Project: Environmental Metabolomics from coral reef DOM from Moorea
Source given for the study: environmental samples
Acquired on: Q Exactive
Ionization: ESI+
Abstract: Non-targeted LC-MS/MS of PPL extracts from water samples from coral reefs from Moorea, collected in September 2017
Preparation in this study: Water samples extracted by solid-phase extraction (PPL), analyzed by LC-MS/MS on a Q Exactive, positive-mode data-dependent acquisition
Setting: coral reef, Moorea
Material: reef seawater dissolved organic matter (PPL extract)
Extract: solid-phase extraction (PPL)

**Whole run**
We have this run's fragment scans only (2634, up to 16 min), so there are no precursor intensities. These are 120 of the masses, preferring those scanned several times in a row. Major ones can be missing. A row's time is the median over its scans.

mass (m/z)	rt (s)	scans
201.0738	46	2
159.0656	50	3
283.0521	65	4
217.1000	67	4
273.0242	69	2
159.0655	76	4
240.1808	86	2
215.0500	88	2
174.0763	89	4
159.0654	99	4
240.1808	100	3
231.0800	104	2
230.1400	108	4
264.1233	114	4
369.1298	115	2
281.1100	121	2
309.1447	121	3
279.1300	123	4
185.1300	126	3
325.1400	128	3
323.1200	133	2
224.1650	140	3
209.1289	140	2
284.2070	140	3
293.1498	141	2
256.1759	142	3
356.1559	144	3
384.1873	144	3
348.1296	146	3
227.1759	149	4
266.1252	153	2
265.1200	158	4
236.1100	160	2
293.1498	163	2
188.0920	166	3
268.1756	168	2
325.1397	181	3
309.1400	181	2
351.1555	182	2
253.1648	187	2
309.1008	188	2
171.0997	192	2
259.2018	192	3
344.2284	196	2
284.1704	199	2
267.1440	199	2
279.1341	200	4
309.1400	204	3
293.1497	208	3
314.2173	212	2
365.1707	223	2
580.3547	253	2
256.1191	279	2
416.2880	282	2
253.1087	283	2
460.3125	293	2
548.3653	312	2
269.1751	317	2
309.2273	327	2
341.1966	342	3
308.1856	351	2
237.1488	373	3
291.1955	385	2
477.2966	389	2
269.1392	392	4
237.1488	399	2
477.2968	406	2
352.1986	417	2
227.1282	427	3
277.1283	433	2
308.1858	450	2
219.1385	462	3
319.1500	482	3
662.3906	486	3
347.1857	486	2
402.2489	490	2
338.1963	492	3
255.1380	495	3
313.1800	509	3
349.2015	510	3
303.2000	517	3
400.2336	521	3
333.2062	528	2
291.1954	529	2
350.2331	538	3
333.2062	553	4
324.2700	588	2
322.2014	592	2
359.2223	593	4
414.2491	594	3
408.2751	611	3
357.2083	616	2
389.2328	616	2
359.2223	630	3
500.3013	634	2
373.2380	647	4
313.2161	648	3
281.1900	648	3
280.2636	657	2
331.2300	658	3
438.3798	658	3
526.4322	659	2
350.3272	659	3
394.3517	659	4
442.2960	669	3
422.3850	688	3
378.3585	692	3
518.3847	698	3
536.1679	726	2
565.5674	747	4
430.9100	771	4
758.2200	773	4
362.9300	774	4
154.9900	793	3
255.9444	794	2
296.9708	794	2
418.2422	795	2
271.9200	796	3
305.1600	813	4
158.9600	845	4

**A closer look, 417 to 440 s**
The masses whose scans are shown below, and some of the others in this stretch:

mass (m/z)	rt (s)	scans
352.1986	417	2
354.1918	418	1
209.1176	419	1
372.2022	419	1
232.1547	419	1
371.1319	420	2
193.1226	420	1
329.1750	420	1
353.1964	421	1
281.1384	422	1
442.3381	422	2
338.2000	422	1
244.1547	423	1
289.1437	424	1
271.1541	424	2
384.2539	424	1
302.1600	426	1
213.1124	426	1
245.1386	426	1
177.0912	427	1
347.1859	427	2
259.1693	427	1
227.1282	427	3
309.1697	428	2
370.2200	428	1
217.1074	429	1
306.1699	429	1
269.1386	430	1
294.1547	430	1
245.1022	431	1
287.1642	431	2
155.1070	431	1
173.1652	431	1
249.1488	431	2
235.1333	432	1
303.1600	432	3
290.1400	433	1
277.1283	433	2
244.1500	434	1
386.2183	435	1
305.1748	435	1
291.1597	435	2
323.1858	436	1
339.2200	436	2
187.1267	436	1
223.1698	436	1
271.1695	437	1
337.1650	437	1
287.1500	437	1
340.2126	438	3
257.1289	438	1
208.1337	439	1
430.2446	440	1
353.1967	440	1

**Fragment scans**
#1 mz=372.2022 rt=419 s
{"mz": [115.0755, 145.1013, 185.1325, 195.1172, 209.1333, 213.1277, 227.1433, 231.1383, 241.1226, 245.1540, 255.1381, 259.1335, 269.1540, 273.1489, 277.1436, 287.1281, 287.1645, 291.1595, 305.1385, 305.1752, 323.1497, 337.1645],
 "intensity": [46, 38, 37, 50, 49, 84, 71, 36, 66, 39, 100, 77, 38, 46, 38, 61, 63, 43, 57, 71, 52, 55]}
Composition C18H30NO7+; not identified further.
Peak assignments: 337.1645 = C18H25O6+ (H2O + NH3 lost); 323.1497 = C17H23O6+; 305.1385 = C17H21O5+; 291.1595 = C17H23O4+; 287.1281 = C17H19O4+; 277.1436 = C16H21O4+; 273.1489 = C17H21O3+; 259.1335 = C16H19O3+; 255.1381 = C17H19O2+; 245.1540 = C16H21O2+; 241.1226 = C16H17O2+; 231.1383 = C15H19O2+; 227.1433 = C16H19O+; 213.1277 = C15H17O+; 209.1333 = C16H17+; 195.1172 = C15H15+; 185.1325 = C14H17+; 115.0755 = C6H11O2+

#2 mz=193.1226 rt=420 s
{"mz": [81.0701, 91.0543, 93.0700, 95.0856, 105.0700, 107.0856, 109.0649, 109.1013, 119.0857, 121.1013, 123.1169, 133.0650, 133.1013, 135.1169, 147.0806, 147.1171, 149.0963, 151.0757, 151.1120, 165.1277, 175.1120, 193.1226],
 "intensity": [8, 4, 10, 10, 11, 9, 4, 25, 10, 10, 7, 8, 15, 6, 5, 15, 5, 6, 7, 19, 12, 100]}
Composition C12H17O2+; not identified further.
Peak assignments: 193.1226 = precursor; 175.1120 = C12H15O+ (H2O lost); 165.1277 = C11H17O+ (CO lost); 151.1120 = C10H15O+ (C2H2O lost); 151.0757 = C9H11O2+ (C3H6 lost); 149.0963 = C10H13O+ (C2H4O lost); 147.1171 = C11H15+ (CH2O2 lost); 147.0806 = C10H11O+ (C2H6O lost); 135.1169 = C10H15+ (C2H2O2 lost); 133.1013 = C10H13+ (C2H4O2 lost); 133.0650 = C9H9O+ (C3H8O lost); 123.1169 = C9H15+ (C3H2O2 lost); 121.1013 = C9H13+ (C3H4O2 lost); 119.0857 = C9H11+ (C3H6O2 lost); 109.1013 = C8H13+ (C4H4O2 lost); 109.0649 = C7H9O+ (C5H8O lost); 107.0856 = C8H11+ (C4H6O2 lost); 105.0700 = C8H9+ (C4H8O2 lost); 95.0856 = C7H11+ (C5H6O2 lost); 93.0700 = C7H9+; 91.0543 = C7H7+; 81.0701 = C6H9+

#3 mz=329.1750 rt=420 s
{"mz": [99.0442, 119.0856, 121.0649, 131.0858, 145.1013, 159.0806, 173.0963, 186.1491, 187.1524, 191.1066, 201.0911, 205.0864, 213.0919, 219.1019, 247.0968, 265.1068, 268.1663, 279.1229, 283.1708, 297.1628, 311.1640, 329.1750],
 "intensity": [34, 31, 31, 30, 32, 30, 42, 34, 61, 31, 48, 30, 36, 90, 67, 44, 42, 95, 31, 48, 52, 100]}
Composition C20H25O4+; not identified further.
Peak assignments: 329.1750 = precursor; 311.1640 = C20H23O3+ (H2O lost); 247.0968 = C14H15O4+ (C6H10 lost); 219.1019 = C13H15O3+; 213.0919 = C14H13O2+; 205.0864 = C12H13O3+; 201.0911 = C13H13O2+; 191.1066 = C12H15O2+; 173.0963 = C12H13O+; 159.0806 = C11H11O+; 121.0649 = C8H9O+; 119.0856 = C9H11+; 99.0442 = C5H7O2+

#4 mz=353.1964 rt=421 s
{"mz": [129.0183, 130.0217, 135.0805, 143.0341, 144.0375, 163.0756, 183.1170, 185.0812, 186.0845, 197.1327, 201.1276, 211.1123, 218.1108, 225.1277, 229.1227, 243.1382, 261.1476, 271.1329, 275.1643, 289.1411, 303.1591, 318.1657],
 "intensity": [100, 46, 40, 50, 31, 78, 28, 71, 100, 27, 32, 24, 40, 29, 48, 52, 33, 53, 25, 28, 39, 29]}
Tentative composition C19H29O6+.
Peak assignments: 303.1591 = C18H23O4+; 275.1643 = C17H23O3+ (C2H6O3 lost); 271.1329 = C17H19O3+; 243.1382 = C16H19O2+; 225.1277 = C16H17O+; 201.1276 = C14H17O+; 185.0812 = C9H13O4+; 183.1170 = C14H15+; 163.0756 = C10H11O2+; 143.0341 = C6H7O4+; 135.0805 = C9H11O+; 129.0183 = C5H5O4+

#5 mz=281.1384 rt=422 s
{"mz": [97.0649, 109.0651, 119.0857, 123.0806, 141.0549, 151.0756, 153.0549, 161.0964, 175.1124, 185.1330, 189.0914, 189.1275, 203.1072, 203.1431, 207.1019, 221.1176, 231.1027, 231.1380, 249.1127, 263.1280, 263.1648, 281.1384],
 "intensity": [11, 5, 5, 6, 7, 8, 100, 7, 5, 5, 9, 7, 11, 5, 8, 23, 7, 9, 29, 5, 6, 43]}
Ion C15H21O5+, likely [M+H]+ of C15H20O5; structure open.
Peak assignments: 281.1384 = precursor; 263.1280 = C15H19O4+ (H2O lost); 249.1127 = C14H17O4+ (CH4O lost); 231.1027 = C14H15O3+; 221.1176 = C13H17O3+ (C2H4O2 lost); 207.1019 = C12H15O3+ (C3H6O2 lost); 203.1431 = C14H19O+ (CH2O4 lost); 203.1072 = C13H15O2+ (C2H6O3 lost); 189.1275 = C13H17O+ (C2H4O4 lost); 189.0914 = C12H13O2+ (C3H8O3 lost); 185.1330 = C14H17+ (CH4O5 lost); 175.1124 = C12H15O+; 161.0964 = C11H13O+; 153.0549 = C8H9O3+; 151.0756 = C9H11O2+; 141.0549 = C7H9O3+; 123.0806 = C8H11O+; 119.0857 = C9H11+; 109.0651 = C7H9O+; 97.0649 = C6H9O+

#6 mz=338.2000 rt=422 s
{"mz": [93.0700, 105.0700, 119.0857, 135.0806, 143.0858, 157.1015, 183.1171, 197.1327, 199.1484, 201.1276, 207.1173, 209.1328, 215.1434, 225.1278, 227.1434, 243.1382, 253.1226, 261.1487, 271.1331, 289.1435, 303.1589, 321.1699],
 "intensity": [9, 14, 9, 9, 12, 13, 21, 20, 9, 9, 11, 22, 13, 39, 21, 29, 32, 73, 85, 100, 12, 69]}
Likely calcium adduct ion: CaC17H32NO3+.

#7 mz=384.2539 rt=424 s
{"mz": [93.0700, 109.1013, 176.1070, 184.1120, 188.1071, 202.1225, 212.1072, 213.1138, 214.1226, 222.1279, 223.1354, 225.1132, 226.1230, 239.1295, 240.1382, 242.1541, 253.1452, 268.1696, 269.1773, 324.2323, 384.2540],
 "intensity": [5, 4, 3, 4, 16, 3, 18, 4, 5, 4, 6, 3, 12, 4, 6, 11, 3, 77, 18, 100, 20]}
Composition C24H34NO3+; not identified further.
Peak assignments: 384.2540 = precursor; 324.2323 = C22H30NO+ (C2H4O2 lost); 269.1773 = C18H23NO+•; 268.1696 = C18H22NO+; 242.1541 = C16H20NO+; 240.1382 = C16H18NO+; 226.1230 = C15H16NO+; 222.1279 = C16H16N+; 214.1226 = C14H16NO+; 212.1072 = C14H14NO+; 188.1071 = C12H14NO+; 93.0700 = C7H9+

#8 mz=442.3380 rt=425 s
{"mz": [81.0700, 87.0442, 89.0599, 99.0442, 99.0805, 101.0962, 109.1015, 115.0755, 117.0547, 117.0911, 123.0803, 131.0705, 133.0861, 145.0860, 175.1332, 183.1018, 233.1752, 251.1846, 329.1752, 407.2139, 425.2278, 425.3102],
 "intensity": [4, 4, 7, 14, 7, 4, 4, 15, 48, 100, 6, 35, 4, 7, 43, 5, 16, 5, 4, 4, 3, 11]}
[M+NH4]+ of C21H44O8; a weak lead is PPG (7), CC(O)COC(C)COC(C)COC(C)COC(C)COC(C)COC(C)CO or something close to it.
Peak assignments: 425.3102 = C21H45O8+ (NH3 lost); 233.1752 = C12H25O4+; 183.1018 = C10H15O3+; 175.1332 = C9H19O3+; 131.0705 = C6H11O3+; 123.0803 = C8H11O+; 117.0911 = C6H13O2+; 117.0547 = C5H9O3+; 115.0755 = C6H11O2+; 101.0962 = C6H13O+; 99.0805 = C6H11O+; 99.0442 = C5H7O2+; 89.0599 = C4H9O2+; 87.0442 = C4H7O2+; 81.0700 = C6H9+
Ranked candidates for C21H44O8 [M+NH4]+: PPG (7), CC(O)COC(C)COC(C)COC(C)COC(C)COC(C)COC(C)CO (0.40); OCCCOCCCOCCCOCCCOCCCOCCCOCCCO (0.16); none of these (0.44)

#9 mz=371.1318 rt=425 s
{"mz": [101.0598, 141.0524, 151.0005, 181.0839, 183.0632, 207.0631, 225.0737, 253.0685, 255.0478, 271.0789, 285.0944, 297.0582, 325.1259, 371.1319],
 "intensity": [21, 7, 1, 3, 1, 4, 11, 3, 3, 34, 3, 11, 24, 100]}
Ion C15H24NaO9+, likely [M+Na]+ of C15H24O9; structure open.
Peak assignments: 371.1319 = precursor; 325.1259 = C14H22NaO7+ (CH2O2 lost); 297.0582 = C11H14NaO8+ (C4H10O lost); 285.0944 = C11H18NaO7+ (C4H6O2 lost); 271.0789 = C10H16NaO7+; 255.0478 = C9H12NaO7+; 253.0685 = C10H14NaO6+; 225.0737 = C9H14NaO5+; 207.0631 = C9H12NaO4+; 183.0632 = C7H12NaO4+; 181.0839 = C8H14NaO3+; 141.0524 = C5H10NaO3+; 101.0598 = C5H9O2+

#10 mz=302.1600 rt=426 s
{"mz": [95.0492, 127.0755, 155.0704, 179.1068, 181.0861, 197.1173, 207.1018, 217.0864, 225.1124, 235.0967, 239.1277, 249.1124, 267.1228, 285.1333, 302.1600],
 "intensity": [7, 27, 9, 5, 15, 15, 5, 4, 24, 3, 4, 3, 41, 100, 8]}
Ion C14H24NO6+, likely [M+NH4]+ of C14H20O6; structure open.
Peak assignments: 302.1600 = precursor; 285.1333 = C14H21O6+ (NH3 lost); 267.1228 = C14H19O5+ (H2O + NH3 lost); 225.1124 = C12H17O4+ (C2H7NO2 lost); 207.1018 = C12H15O3+; 197.1173 = C11H17O3+; 181.0861 = C10H13O3+; 179.1068 = C11H15O2+; 155.0704 = C8H11O3+; 127.0755 = C7H11O2+; 95.0492 = C6H7O+

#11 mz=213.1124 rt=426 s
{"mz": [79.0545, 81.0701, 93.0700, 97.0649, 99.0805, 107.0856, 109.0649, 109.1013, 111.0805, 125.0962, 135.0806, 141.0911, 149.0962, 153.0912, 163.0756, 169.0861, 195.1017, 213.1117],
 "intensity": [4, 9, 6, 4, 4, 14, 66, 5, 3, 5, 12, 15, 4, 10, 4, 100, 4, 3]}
Composition C11H17O4+; not identified further.
Peak assignments: 213.1117 = precursor; 169.0861 = C9H13O3+ (C2H4O lost); 163.0756 = C10H11O2+; 153.0912 = C9H13O2+ (C2H4O2 lost); 141.0911 = C8H13O2+ (C3H4O2 lost); 135.0806 = C9H11O+ (C2H6O3 lost); 125.0962 = C8H13O+ (C3H4O3 lost); 109.1013 = C8H13+; 109.0649 = C7H9O+; 107.0856 = C8H11+; 93.0700 = C7H9+; 81.0701 = C6H9+

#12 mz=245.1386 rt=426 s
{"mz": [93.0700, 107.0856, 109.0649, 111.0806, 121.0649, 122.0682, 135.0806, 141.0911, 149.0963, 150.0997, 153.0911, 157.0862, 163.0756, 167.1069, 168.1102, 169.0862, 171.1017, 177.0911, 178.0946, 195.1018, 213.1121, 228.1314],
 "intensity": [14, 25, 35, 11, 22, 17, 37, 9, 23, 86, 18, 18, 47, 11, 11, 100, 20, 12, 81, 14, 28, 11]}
Ion C12H21O5+, likely [M+H]+ of C12H20O5; structure open.
Peak assignments: 213.1121 = C11H17O4+ (CH4O lost); 195.1018 = C11H15O3+; 177.0911 = C11H13O2+; 171.1017 = C9H15O3+ (C3H6O2 lost); 169.0862 = C9H13O3+ (C3H8O2 lost); 167.1069 = C10H15O2+ (C2H6O3 lost); 163.0756 = C10H11O2+; 157.0862 = C8H13O3+ (C4H8O2 lost); 153.0911 = C9H13O2+ (C3H8O3 lost); 149.0963 = C10H13O+; 141.0911 = C8H13O2+; 135.0806 = C9H11O+; 121.0649 = C8H9O+; 111.0806 = C7H11O+; 109.0649 = C7H9O+; 107.0856 = C8H11+; 93.0700 = C7H9+

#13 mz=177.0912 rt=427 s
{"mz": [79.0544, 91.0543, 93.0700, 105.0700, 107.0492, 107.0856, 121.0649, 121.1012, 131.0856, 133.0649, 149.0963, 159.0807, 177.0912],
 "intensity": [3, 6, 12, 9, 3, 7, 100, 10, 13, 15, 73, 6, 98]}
Composition C11H13O2+; not identified further.
Peak assignments: 177.0912 = precursor; 159.0807 = C11H11O+ (H2O lost); 149.0963 = C10H13O+ (CO lost); 133.0649 = C9H9O+ (C2H4O lost); 121.1012 = C9H13+ (C2O2 lost); 121.0649 = C8H9O+ (C3H4O lost); 107.0856 = C8H11+ (C3H2O2 lost); 105.0700 = C8H9+ (C3H4O2 lost); 93.0700 = C7H9+ (C4H4O2 lost); 91.0543 = C7H7+ (C4H6O2 lost)

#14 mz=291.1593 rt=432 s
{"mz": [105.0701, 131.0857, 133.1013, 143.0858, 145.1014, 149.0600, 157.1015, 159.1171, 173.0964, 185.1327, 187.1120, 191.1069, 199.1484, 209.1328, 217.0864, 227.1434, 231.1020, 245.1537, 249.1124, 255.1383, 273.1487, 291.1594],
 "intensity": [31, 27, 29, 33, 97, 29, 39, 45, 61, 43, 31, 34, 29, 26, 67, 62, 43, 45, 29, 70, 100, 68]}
Composition C17H23O4+; not identified further.
Peak assignments: 291.1594 = precursor; 273.1487 = C17H21O3+ (H2O lost); 255.1383 = C17H19O2+ (2 H2O lost); 249.1124 = C14H17O4+ (C3H6 lost); 245.1537 = C16H21O2+ (CH2O2 lost); 231.1020 = C14H15O3+ (C3H8O lost); 227.1434 = C16H19O+ (CH2O2 + H2O lost); 217.0864 = C13H13O3+ (C4H10O lost); 209.1328 = C16H17+; 199.1484 = C15H19+ (C2H4O4 lost); 191.1069 = C12H15O2+; 187.1120 = C13H15O+; 185.1327 = C14H17+; 173.0964 = C12H13O+; 159.1171 = C12H15+; 157.1015 = C12H13+; 149.0600 = C9H9O2+; 143.0858 = C11H11+; 133.1013 = C10H13+; 105.0701 = C8H9+

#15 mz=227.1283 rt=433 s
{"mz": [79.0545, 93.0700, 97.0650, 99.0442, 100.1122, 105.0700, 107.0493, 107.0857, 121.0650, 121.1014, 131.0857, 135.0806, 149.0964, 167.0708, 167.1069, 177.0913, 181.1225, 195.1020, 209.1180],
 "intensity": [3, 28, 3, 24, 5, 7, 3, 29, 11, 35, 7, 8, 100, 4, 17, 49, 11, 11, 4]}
Composition C12H19O4+; not identified further.
Peak assignments: 209.1180 = C12H17O3+ (H2O lost); 195.1020 = C11H15O3+ (CH4O lost); 181.1225 = C11H17O2+ (CH2O2 lost); 177.0913 = C11H13O2+; 167.1069 = C10H15O2+ (C2H4O2 lost); 167.0708 = C9H11O3+ (C3H8O lost); 149.0964 = C10H13O+ (C2H6O3 lost); 135.0806 = C9H11O+ (C3H8O3 lost); 121.1014 = C9H13+; 121.0650 = C8H9O+; 107.0857 = C8H11+; 105.0700 = C8H9+; 99.0442 = C5H7O2+; 93.0700 = C7H9+

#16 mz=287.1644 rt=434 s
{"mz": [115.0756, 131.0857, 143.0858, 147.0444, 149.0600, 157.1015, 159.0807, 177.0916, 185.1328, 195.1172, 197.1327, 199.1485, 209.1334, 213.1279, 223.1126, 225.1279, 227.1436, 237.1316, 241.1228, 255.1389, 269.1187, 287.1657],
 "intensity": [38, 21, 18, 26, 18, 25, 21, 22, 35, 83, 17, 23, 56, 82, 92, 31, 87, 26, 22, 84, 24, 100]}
Composition C18H23O3+; not identified further.
Peak assignments: 287.1657 = precursor; 255.1389 = C17H19O2+ (CH4O lost); 241.1228 = C16H17O2+ (C2H6O lost); 227.1436 = C16H19O+ (C2H4O2 lost); 225.1279 = C16H17O+ (C2H6O2 lost); 223.1126 = C16H15O+; 213.1279 = C15H17O+ (C3H6O2 lost); 209.1334 = C16H17+ (C2H6O3 lost); 199.1485 = C15H19+ (C3H4O3 lost); 197.1327 = C15H17+ (C3H6O3 lost); 195.1172 = C15H15+ (C3H8O3 lost); 185.1328 = C14H17+; 177.0916 = C11H13O2+; 159.0807 = C11H11O+; 157.1015 = C12H13+; 149.0600 = C9H9O2+; 147.0444 = C9H7O2+; 143.0858 = C11H11+; 115.0756 = C6H11O2+

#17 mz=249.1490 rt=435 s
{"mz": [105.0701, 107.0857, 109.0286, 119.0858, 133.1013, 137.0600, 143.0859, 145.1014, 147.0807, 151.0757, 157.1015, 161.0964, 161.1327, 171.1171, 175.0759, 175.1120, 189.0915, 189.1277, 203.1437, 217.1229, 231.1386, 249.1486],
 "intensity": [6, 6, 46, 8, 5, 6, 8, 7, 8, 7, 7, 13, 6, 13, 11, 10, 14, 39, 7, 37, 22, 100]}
Composition C15H21O3+; not identified further.
Peak assignments: 249.1486 = precursor; 231.1386 = C15H19O2+ (H2O lost); 217.1229 = C14H17O2+ (CH4O lost); 203.1437 = C14H19O+ (CH2O2 lost); 189.1277 = C13H17O+ (C2H4O2 lost); 189.0915 = C12H13O2+ (C3H8O lost); 175.1120 = C12H15O+ (C3H6O2 lost); 175.0759 = C11H11O2+ (C4H10O lost); 171.1171 = C13H15+ (C2H6O3 lost); 161.1327 = C12H17+ (C3H4O3 lost); 161.0964 = C11H13O+ (C4H8O2 lost); 157.1015 = C12H13+ (C3H8O3 lost); 151.0757 = C9H11O2+ (C6H10O lost); 147.0807 = C10H11O+; 143.0859 = C11H11+; 137.0600 = C8H9O2+; 133.1013 = C10H13+; 119.0858 = C9H11+; 109.0286 = C6H5O2+; 107.0857 = C8H11+; 105.0701 = C8H9+

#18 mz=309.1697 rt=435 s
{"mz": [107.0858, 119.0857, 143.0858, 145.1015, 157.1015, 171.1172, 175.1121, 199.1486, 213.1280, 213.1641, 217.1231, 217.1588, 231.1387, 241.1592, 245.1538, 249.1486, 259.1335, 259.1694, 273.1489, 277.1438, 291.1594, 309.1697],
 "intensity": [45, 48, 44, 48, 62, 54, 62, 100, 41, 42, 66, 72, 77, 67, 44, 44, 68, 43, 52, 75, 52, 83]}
Composition C17H25O5+; not identified further.
Peak assignments: 309.1697 = precursor; 291.1594 = C17H23O4+ (H2O lost); 277.1438 = C16H21O4+ (CH4O lost); 273.1489 = C17H21O3+ (2 H2O lost); 259.1335 = C16H19O3+; 249.1486 = C15H21O3+ (C2H4O2 lost); 245.1538 = C16H21O2+ (CH2O2 + H2O lost); 231.1387 = C15H19O2+ (C2H6O3 lost); 217.1588 = C15H21O+ (C2H4O4 lost); 217.1231 = C14H17O2+ (C3H8O3 lost); 213.1641 = C16H21+ (CH4O5 lost); 213.1280 = C15H17O+; 199.1486 = C15H19+; 175.1121 = C12H15O+; 171.1172 = C13H15+; 157.1015 = C12H13+; 143.0858 = C11H11+; 119.0857 = C9H11+; 107.0858 = C8H11+

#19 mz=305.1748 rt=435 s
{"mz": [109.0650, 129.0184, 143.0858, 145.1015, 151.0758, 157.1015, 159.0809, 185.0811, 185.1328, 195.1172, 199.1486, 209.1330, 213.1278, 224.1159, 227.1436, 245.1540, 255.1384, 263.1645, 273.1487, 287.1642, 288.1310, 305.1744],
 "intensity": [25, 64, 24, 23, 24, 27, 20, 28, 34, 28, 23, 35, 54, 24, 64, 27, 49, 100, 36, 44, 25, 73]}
Composition C18H25O4+; not identified further.
Peak assignments: 305.1744 = precursor; 287.1642 = C18H23O3+ (H2O lost); 273.1487 = C17H21O3+ (CH4O lost); 263.1645 = C16H23O3+ (C2H2O lost); 255.1384 = C17H19O2+; 245.1540 = C16H21O2+ (C2H4O2 lost); 227.1436 = C16H19O+ (C2H6O3 lost); 213.1278 = C15H17O+ (C3H8O3 lost); 209.1330 = C16H17+; 199.1486 = C15H19+; 195.1172 = C15H15+; 185.1328 = C14H17+; 185.0811 = C9H13O4+; 159.0809 = C11H11O+; 157.1015 = C12H13+; 151.0758 = C9H11O2+; 143.0858 = C11H11+; 129.0184 = C5H5O4+; 109.0650 = C7H9O+

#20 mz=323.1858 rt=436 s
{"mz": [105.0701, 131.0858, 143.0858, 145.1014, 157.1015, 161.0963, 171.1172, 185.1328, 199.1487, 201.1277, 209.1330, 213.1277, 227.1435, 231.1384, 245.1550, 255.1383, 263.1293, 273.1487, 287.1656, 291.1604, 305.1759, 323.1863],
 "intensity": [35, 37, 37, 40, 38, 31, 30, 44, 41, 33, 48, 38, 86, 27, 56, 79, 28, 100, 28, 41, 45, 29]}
Composition C18H27O5+; not identified further.
Peak assignments: 323.1863 = precursor; 305.1759 = C18H25O4+ (H2O lost); 291.1604 = C17H23O4+ (CH4O lost); 287.1656 = C18H23O3+ (2 H2O lost); 273.1487 = C17H21O3+; 255.1383 = C17H19O2+; 231.1384 = C15H19O2+ (C3H8O3 lost); 227.1435 = C16H19O+; 213.1277 = C15H17O+; 209.1330 = C16H17+; 201.1277 = C14H17O+; 199.1487 = C15H19+; 185.1328 = C14H17+; 171.1172 = C13H15+; 161.0963 = C11H13O+; 157.1015 = C12H13+; 143.0858 = C11H11+; 105.0701 = C8H9+

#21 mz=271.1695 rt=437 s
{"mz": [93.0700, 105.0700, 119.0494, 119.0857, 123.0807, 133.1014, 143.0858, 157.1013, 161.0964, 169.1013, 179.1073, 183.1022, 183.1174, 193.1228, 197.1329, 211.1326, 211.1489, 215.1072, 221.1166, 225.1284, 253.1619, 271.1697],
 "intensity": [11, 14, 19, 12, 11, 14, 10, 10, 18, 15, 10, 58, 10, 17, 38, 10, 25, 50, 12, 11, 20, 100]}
Composition C18H23O2+; not identified further.
Peak assignments: 271.1697 = precursor; 225.1284 = C16H17O+ (C2H6O lost); 215.1072 = C14H15O2+ (C4H8 lost); 211.1489 = C16H19+ (C2H4O2 lost); 197.1329 = C15H17+ (C3H6O2 lost); 193.1228 = C12H17O2+ (C6H6 lost); 183.1174 = C14H15+ (C4H8O2 lost); 179.1073 = C11H15O2+ (C7H8 lost); 169.1013 = C13H13+; 161.0964 = C11H13O+; 157.1013 = C12H13+; 143.0858 = C11H11+; 133.1014 = C10H13+; 123.0807 = C8H11O+; 119.0857 = C9H11+; 119.0494 = C8H7O+; 105.0700 = C8H9+; 93.0700 = C7H9+

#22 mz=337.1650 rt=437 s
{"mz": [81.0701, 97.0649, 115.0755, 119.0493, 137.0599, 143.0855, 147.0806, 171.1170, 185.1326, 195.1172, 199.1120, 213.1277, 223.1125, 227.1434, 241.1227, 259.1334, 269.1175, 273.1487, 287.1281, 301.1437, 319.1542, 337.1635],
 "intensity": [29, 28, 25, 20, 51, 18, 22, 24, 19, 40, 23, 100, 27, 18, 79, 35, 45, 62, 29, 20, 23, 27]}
Ion C18H25O6+, likely [M+H]+ of C18H24O6; structure open.
Peak assignments: 337.1635 = precursor; 319.1542 = C18H23O5+ (H2O lost); 301.1437 = C18H21O4+ (2 H2O lost); 287.1281 = C17H19O4+; 273.1487 = C17H21O3+ (CH2O2 + H2O lost); 269.1175 = C17H17O3+; 259.1334 = C16H19O3+ (C2H6O3 lost); 241.1227 = C16H17O2+; 227.1434 = C16H19O+; 223.1125 = C16H15O+; 213.1277 = C15H17O+; 199.1120 = C14H15O+; 195.1172 = C15H15+; 185.1326 = C14H17+; 171.1170 = C13H15+; 147.0806 = C10H11O+; 143.0855 = C11H11+; 137.0599 = C8H9O2+; 119.0493 = C8H7O+; 115.0755 = C6H11O2+; 97.0649 = C6H9O+; 81.0701 = C6H9+

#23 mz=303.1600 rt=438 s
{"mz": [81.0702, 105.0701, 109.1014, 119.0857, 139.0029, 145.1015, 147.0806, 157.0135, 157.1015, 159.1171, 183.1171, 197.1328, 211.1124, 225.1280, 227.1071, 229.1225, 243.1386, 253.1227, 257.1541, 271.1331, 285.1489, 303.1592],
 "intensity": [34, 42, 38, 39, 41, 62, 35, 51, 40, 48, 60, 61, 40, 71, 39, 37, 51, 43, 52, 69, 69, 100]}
Tentative composition C18H23O4+.
Peak assignments: 303.1592 = precursor; 285.1489 = C18H21O3+ (H2O lost); 271.1331 = C17H19O3+ (CH4O lost); 257.1541 = C17H21O2+ (CH2O2 lost); 253.1227 = C17H17O2+; 243.1386 = C16H19O2+ (C2H4O2 lost); 229.1225 = C15H17O2+ (C3H6O2 lost); 227.1071 = C15H15O2+ (C3H8O2 lost); 225.1280 = C16H17O+ (C2H6O3 lost); 211.1124 = C15H15O+ (C3H8O3 lost); 197.1328 = C15H17+; 183.1171 = C14H15+; 159.1171 = C12H15+; 157.1015 = C12H13+; 147.0806 = C10H11O+; 119.0857 = C9H11+; 109.1014 = C8H13+; 105.0701 = C8H9+; 81.0702 = C6H9+

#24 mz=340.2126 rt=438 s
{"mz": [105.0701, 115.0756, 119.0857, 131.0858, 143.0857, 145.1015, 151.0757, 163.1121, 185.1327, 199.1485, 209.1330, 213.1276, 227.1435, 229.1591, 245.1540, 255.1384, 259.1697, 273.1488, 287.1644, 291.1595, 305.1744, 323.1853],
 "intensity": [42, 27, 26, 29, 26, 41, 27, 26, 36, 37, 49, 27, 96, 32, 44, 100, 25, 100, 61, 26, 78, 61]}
Ion C18H30NO5+, likely [M+NH4]+ of C18H26O5; structure open.
Peak assignments: 323.1853 = C18H27O5+ (NH3 lost); 305.1744 = C18H25O4+ (H2O + NH3 lost); 291.1595 = C17H23O4+; 287.1644 = C18H23O3+ (2 H2O + NH3 lost); 273.1488 = C17H21O3+; 259.1697 = C17H23O2+; 255.1384 = C17H19O2+; 245.1540 = C16H21O2+; 229.1591 = C16H21O+; 227.1435 = C16H19O+; 213.1276 = C15H17O+; 209.1330 = C16H17+; 199.1485 = C15H19+; 185.1327 = C14H17+; 163.1121 = C11H15O+; 151.0757 = C9H11O2+; 143.0857 = C11H11+; 119.0857 = C9H11+; 115.0756 = C6H11O2+; 105.0701 = C8H9+

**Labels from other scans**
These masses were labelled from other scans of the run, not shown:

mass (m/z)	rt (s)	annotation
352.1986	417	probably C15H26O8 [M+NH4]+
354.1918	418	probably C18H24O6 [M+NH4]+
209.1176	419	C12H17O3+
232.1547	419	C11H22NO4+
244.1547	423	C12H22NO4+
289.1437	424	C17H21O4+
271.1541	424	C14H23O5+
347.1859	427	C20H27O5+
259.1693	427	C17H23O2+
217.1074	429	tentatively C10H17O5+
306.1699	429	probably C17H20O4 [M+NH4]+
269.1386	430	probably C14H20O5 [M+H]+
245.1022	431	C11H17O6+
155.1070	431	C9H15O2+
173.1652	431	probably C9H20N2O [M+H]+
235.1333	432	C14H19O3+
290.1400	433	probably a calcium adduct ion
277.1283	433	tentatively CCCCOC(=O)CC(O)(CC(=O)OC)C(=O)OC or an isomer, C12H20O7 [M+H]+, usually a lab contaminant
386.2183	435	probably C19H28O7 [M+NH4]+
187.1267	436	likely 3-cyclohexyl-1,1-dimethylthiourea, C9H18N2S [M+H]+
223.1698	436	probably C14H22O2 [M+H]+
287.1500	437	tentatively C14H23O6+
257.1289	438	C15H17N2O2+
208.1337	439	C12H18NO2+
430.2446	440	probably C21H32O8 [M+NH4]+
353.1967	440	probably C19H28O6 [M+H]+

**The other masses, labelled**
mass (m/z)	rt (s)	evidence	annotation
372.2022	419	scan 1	C18H30NO7+
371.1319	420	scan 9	probably C15H24O9 [M+Na]+
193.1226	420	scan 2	C12H17O2+
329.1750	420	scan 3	C20H25O4+
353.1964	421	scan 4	tentatively C19H29O6+
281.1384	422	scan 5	probably C15H20O5 [M+H]+
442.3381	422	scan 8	tentatively PPG (7) or an isomer, C21H44O8 [M+NH4]+, usually a lab contaminant
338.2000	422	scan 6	probably a calcium adduct ion
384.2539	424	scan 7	C24H34NO3+
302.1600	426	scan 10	probably C14H20O6 [M+NH4]+
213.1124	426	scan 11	C11H17O4+
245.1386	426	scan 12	probably C12H20O5 [M+H]+
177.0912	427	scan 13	C11H13O2+
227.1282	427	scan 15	C12H19O4+
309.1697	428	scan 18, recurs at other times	C17H25O5+ (perhaps background, or a peak's tail)
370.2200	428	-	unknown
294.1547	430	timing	probably [M+NH4]+ of the molecule that gives 277.1283 (tentatively CCCCOC(=O)CC(O)(CC(=O)OC)C(=O)OC or an isomer), usually a lab contaminant
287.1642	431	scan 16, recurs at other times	C18H23O3+ (perhaps background, or a peak's tail)
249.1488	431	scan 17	C15H21O3+
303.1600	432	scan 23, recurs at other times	tentatively C18H23O4+ (perhaps background, or a peak's tail)
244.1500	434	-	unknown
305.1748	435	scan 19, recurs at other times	C18H25O4+ (perhaps background, or a peak's tail)
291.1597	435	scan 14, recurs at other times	C17H23O4+ (perhaps background, or a peak's tail)
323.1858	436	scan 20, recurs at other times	C18H27O5+ (perhaps background, or a peak's tail)
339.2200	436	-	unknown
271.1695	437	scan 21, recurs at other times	C18H23O2+ (perhaps background, or a peak's tail)
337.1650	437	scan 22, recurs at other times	probably C18H24O6 [M+H]+ (perhaps background, or a peak's tail)
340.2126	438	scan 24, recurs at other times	probably C18H26O5 [M+NH4]+ (perhaps background, or a peak's tail)

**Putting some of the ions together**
- At 433 s, 2 masses probably come from one molecule, tentatively CCCCOC(=O)CC(O)(CC(=O)OC)C(=O)OC or an isomer (C12H20O7), usually a lab contaminant: 277.1283 [M+H]+ and 294.1547 [M+NH4]+.